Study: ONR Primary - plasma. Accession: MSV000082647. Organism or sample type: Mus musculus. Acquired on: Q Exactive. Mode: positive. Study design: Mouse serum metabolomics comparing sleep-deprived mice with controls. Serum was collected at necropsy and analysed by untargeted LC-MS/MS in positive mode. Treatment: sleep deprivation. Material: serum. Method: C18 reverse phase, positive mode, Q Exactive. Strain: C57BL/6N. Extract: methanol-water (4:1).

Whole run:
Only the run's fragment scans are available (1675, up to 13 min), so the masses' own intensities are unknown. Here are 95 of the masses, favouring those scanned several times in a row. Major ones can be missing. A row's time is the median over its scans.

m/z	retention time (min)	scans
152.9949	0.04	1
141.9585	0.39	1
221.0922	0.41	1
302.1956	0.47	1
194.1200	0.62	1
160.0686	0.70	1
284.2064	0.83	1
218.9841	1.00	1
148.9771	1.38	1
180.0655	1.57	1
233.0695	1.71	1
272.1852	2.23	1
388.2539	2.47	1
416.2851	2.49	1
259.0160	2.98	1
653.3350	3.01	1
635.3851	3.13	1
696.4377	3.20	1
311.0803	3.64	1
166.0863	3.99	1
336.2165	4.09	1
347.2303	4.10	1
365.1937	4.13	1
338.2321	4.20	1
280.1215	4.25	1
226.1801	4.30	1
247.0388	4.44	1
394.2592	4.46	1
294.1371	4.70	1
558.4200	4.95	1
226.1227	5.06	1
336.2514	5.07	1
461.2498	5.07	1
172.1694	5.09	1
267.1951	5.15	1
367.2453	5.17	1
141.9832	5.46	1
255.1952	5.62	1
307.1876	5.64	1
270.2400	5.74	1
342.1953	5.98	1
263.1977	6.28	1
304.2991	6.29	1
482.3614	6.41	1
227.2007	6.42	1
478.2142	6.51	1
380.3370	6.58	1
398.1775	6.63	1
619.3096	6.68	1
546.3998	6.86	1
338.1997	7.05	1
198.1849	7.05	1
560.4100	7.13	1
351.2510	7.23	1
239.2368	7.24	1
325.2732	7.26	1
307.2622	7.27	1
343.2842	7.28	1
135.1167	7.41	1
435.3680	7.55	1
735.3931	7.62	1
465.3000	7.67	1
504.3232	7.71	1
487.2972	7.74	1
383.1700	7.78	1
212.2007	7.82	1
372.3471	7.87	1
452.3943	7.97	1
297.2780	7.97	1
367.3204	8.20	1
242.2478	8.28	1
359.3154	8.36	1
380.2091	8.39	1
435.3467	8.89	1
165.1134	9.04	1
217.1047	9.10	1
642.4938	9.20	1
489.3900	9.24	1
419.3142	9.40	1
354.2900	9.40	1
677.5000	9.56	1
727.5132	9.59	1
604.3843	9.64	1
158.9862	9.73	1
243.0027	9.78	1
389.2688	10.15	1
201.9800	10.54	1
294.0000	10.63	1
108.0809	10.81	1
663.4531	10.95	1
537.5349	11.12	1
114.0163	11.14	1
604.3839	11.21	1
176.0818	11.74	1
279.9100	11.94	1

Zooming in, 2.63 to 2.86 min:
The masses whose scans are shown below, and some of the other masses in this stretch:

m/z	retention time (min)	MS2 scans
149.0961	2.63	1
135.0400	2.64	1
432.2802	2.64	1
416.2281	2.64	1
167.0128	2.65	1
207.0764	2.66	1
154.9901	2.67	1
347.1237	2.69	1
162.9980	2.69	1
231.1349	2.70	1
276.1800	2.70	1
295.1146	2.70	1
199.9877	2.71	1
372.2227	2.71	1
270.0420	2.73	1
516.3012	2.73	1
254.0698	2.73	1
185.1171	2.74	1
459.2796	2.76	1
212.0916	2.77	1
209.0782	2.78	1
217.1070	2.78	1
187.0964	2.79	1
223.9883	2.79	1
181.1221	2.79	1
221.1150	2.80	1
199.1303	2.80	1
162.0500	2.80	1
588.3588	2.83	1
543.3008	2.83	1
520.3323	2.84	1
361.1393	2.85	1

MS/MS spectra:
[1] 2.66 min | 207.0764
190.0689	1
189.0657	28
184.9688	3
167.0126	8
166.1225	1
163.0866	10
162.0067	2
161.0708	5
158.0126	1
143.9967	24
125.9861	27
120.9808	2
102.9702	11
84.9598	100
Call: Likely calcium adduct ion: CaC4H15N4O3+. (p = 0.72)

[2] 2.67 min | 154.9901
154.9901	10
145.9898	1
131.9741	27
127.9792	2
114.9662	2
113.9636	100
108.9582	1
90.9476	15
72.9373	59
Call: Likely inorganic or metal-containing ion. (p = 0.80)

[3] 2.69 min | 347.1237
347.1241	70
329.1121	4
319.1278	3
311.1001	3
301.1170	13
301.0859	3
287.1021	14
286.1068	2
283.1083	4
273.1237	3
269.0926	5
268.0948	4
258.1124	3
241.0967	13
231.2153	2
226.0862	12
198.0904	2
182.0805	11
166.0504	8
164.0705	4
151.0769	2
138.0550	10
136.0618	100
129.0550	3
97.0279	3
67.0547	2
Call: Best ion formula, uncertain: C17H19N2O6+.

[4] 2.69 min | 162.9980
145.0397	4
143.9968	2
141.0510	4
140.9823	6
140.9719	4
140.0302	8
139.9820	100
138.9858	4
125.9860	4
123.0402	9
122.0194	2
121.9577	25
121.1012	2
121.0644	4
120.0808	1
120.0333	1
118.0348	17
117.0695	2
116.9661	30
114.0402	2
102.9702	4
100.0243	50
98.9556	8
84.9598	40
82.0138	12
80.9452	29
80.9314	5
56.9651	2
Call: Likely inorganic or metal-containing ion. (p = 0.80)

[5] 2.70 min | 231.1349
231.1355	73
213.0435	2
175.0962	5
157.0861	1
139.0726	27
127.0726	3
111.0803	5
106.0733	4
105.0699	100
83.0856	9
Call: [M+H]+ of C11H14N6; best candidate, uncertain: 2-N-[(2-methylphenyl)methyl]-1,3,5-triazine-2,4,6-triamine, Cc1ccccc1CNc1nc(N)nc(N)n1. (p = 0.50). Class: Benzene and substituted derivatives.
Ranked candidates for C11H14N6 [M+H]+:
- 2-N-[(2-methylphenyl)methyl]-1,3,5-triazine-2,4,6-triamine, Cc1ccccc1CNc1nc(N)nc(N)n1 0.50
- 2-N-[(4-methylphenyl)methyl]-1,3,5-triazine-2,4,6-triamine, Cc1ccc(CNc2nc(N)nc(N)n2)cc1 0.04
- something else 0.46
Fragment ions:
- 83.0856: C6H11+ loss of C5H4N6
- 231.1355: precursor

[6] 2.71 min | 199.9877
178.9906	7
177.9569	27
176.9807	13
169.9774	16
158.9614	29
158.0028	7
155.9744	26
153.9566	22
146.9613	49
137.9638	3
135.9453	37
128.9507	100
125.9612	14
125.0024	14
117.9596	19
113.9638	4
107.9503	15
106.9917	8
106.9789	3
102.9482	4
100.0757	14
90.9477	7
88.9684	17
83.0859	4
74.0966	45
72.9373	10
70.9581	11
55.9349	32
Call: Likely inorganic or metal-containing ion. (p = 0.80)

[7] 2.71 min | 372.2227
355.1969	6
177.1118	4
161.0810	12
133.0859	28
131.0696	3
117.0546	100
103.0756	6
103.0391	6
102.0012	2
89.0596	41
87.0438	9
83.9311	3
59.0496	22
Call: [M+NH4]+ of C15H30O9, probably COC(=O)COCCOCCOCCOCCOCCOCCO. (p = 0.73). Class: Carboxylic acids and derivatives.
Ranked candidates for C15H30O9 [M+NH4]+:
- COC(=O)COCCOCCOCCOCCOCCOCCO 0.73
- O=C(O)CCOCCOCCOCCOCCOCCOCCO 0.05
- something else 0.22
Fragment ions:
- 59.0496: C3H7O+
- 87.0438: C4H7O2+
- 89.0596: C4H9O2+
- 103.0391: C4H7O3+
- 103.0756: C5H11O2+
- 117.0546: C5H9O3+
- 133.0859: C6H13O3+
- 161.0810: C7H13O4+
- 177.1118: C8H17O4+ loss of C7H17NO5
- 355.1969: C15H31O9+ loss of NH3

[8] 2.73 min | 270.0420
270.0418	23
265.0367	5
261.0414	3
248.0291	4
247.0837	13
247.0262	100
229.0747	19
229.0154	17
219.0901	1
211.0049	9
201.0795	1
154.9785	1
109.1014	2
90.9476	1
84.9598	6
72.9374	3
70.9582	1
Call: Likely metal adduct ion. (p = 0.51)

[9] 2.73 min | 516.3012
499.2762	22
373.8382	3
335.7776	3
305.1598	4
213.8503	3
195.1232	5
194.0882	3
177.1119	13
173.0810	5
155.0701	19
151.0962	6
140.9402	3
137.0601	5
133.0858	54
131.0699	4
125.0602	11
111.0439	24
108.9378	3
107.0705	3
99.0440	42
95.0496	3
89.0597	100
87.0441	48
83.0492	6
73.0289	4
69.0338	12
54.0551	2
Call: Best ion formula, uncertain: C22H46NO12+. (p = 0.69).
Ranked candidates for C22H42O12 [M+NH4]+:
- OCCOCCOCCOCCOC1COC2C(OCCOCCOCCOCCO)COC12 0.28
- O=C(CCCCC(=O)OCCOCCOCCOCCO)OCCOCCOCCOCCO 0.06
- OCCOCCOCCOCCOCCOC1COC2C(OCCOCCOCCO)COC12 (in silico) 0.03
- something else 0.63
Fragment ions:
- 69.0338: C4H5O+
- 83.0492: C5H7O+
- 87.0441: C4H7O2+
- 89.0597: C4H9O2+
- 99.0440: C5H7O2+
- 111.0439: C6H7O2+
- 125.0602: C7H9O2+
- 133.0858: C6H13O3+
- 137.0601: C8H9O2+
- 151.0962: C6H15O4+
- 155.0701: C8H11O3+
- 173.0810: C8H13O4+
- 177.1119: C8H17O4+
- 195.1232: C8H19O5+
- 499.2762: C22H43O12+ loss of NH3

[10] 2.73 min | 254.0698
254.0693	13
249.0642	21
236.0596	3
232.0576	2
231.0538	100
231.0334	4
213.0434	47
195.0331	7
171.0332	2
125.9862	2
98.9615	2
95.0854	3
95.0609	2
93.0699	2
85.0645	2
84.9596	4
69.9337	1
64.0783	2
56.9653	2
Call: Likely metal adduct ion. (p = 0.73)

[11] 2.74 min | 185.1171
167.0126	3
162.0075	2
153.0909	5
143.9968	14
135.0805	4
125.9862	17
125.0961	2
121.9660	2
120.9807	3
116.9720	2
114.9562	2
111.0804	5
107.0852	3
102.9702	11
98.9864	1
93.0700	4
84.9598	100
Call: Best ion formula, uncertain: C10H17O3+. This scan alone may not settle the call. Much of the strong signal is not assigned to this ion.

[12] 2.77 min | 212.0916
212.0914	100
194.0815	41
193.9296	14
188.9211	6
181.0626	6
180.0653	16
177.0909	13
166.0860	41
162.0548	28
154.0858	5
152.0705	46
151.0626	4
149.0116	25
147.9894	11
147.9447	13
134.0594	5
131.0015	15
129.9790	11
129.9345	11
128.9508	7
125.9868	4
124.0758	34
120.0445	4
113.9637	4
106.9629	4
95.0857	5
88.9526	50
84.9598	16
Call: Ion formula C10H14NO4+; adduct and structure open. (p = 0.92).
Fragment ions:
- 95.0857: C7H11+ loss of C3H3NO4
- 120.0445: C7H6NO+ loss of C3H8O3
- 124.0758: C7H10NO+ loss of C3H4O3
- 134.0594: C8H8NO+ loss of C2H6O3
- 152.0705: C8H10NO2+ loss of C2H4O2
- 154.0858: C8H12NO2+ loss of C2H2O2
- 162.0548: C9H8NO2+
- 166.0860: C9H12NO2+ loss of CH2O2
- 180.0653: C9H10NO3+ loss of CH4O
- 194.0815: C10H12NO3+ loss of H2O
- 212.0914: precursor

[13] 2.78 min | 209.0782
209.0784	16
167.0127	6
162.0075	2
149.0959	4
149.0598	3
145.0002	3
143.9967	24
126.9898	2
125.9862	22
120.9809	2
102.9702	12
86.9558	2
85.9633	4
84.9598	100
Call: Ion formula C9H14NaO4+; adduct and structure open. Another ion of the same compound would help confirm this. Much of the strong signal is not assigned to this ion.

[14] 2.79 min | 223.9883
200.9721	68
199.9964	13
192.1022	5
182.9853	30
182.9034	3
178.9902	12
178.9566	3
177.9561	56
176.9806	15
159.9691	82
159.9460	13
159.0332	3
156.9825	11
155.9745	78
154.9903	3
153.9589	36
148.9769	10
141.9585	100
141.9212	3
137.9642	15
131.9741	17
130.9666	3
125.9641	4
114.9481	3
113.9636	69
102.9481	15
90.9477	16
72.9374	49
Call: Likely inorganic or metal-containing ion. (p = 0.80)

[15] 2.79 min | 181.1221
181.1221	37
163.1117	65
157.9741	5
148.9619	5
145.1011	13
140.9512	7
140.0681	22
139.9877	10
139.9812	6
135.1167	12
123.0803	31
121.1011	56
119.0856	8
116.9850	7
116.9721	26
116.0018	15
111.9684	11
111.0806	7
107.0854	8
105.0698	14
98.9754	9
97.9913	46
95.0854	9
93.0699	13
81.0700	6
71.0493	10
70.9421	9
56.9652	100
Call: [M+H]+ of C11H16O2; best candidate, uncertain: Dihydroactinidiolide, CC1(C)CCCC2(C)OC(=O)C=C12.

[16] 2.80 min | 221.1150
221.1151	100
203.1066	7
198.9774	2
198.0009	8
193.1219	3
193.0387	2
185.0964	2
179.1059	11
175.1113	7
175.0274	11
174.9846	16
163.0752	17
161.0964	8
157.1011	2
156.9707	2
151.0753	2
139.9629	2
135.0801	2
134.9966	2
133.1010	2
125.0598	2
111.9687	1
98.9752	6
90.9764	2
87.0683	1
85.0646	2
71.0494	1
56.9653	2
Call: Fragments with one fitting formula: 135.0801 C9H11O+, 125.0598 C7H9O2+, 85.0646 C5H9O+, 71.0494 C4H7O+. Formula: undetermined. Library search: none.

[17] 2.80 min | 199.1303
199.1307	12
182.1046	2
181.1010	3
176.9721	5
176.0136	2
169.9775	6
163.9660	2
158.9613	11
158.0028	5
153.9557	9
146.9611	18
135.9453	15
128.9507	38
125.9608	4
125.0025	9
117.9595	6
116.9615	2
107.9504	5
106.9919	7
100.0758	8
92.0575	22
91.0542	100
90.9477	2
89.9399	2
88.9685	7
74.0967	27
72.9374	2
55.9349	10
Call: Best ion formula, uncertain: C14H16N+. What was isolated is the M+1 isotope of that ion.

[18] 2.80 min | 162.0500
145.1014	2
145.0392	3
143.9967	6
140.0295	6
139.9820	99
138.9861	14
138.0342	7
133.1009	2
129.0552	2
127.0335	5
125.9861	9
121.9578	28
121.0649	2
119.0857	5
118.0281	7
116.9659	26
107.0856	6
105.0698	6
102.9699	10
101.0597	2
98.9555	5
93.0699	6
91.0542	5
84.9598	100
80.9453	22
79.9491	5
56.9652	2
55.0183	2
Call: Fragments with one fitting formula: 91.0542 C7H7+. Formula: undetermined. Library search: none.

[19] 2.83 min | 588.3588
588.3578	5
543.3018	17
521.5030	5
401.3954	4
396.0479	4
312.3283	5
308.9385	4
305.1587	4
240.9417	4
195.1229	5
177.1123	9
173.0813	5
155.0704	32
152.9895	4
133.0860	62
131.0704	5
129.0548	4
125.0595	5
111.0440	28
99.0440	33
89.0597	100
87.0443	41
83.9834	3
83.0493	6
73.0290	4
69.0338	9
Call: C26H54NO13+; most likely C26H50O13 as [M+NH4]+. No structure assigned. (p = 0.85).
Fragment ions:
- 69.0338: C4H5O+
- 73.0290: C3H5O2+
- 83.0493: C5H7O+
- 87.0443: C4H7O2+
- 89.0597: C4H9O2+
- 99.0440: C5H7O2+
- 111.0440: C6H7O2+
- 125.0595: C7H9O2+
- 129.0548: C6H9O3+
- 131.0704: C6H11O3+
- 133.0860: C6H13O3+
- 155.0704: C8H11O3+
- 173.0813: C8H13O4+
- 177.1123: C8H17O4+
- 195.1229: C8H19O5+
- 305.1587: C14H25O7+
- 543.3018: C24H47O13+ loss of C2H7N
- 588.3578: precursor

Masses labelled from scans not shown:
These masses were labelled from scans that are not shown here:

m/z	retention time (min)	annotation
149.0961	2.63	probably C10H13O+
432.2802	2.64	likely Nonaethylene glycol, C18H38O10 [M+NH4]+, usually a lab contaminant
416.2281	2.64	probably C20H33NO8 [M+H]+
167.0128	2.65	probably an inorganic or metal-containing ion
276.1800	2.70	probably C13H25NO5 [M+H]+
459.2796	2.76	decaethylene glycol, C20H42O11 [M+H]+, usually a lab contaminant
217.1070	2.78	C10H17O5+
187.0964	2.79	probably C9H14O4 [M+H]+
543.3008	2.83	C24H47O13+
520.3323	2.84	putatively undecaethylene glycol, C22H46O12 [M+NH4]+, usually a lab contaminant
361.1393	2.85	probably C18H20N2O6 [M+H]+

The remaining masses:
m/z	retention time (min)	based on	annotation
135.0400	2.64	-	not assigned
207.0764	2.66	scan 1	probably a calcium adduct ion
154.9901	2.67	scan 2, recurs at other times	probably an inorganic or metal-containing ion (perhaps background, or a peak's tail)
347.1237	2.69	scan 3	tentatively C17H19N2O6+
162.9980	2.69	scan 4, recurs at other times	probably an inorganic or metal-containing ion (perhaps background, or a peak's tail)
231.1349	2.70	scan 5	tentatively 2-N-[(2-methylphenyl)methyl]-1,3,5-triazine-2,4,6-triamine, C11H14N6 [M+H]+
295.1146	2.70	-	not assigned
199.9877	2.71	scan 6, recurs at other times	probably an inorganic or metal-containing ion (perhaps background, or a peak's tail)
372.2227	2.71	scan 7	likely COC(=O)COCCOCCOCCOCCOCCOCCO, C15H30O9 [M+NH4]+, usually a lab contaminant
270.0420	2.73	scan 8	probably a metal adduct ion
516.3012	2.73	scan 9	tentatively C22H46NO12+
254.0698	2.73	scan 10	probably a metal adduct ion
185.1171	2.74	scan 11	tentatively C10H17O3+ (the spectrum may be mixed)
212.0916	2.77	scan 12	C10H14NO4+
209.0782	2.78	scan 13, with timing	probably [M+Na]+ of the molecule that gives 187.0964 (C9H14O4)
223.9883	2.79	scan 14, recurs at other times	probably an inorganic or metal-containing ion (perhaps background, or a peak's tail)
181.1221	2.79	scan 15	tentatively Dihydroactinidiolide, C11H16O2 [M+H]+
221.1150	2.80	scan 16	not assigned
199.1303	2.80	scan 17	perhaps an isotope peak of C14H16N+
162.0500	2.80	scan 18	not assigned
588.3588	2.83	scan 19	probably C26H50O13 [M+NH4]+

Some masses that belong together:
- At 2.79 min, 2 masses probably come from one molecule, C9H14O4: 187.0964 [M+H]+ and 209.0782 [M+Na]+.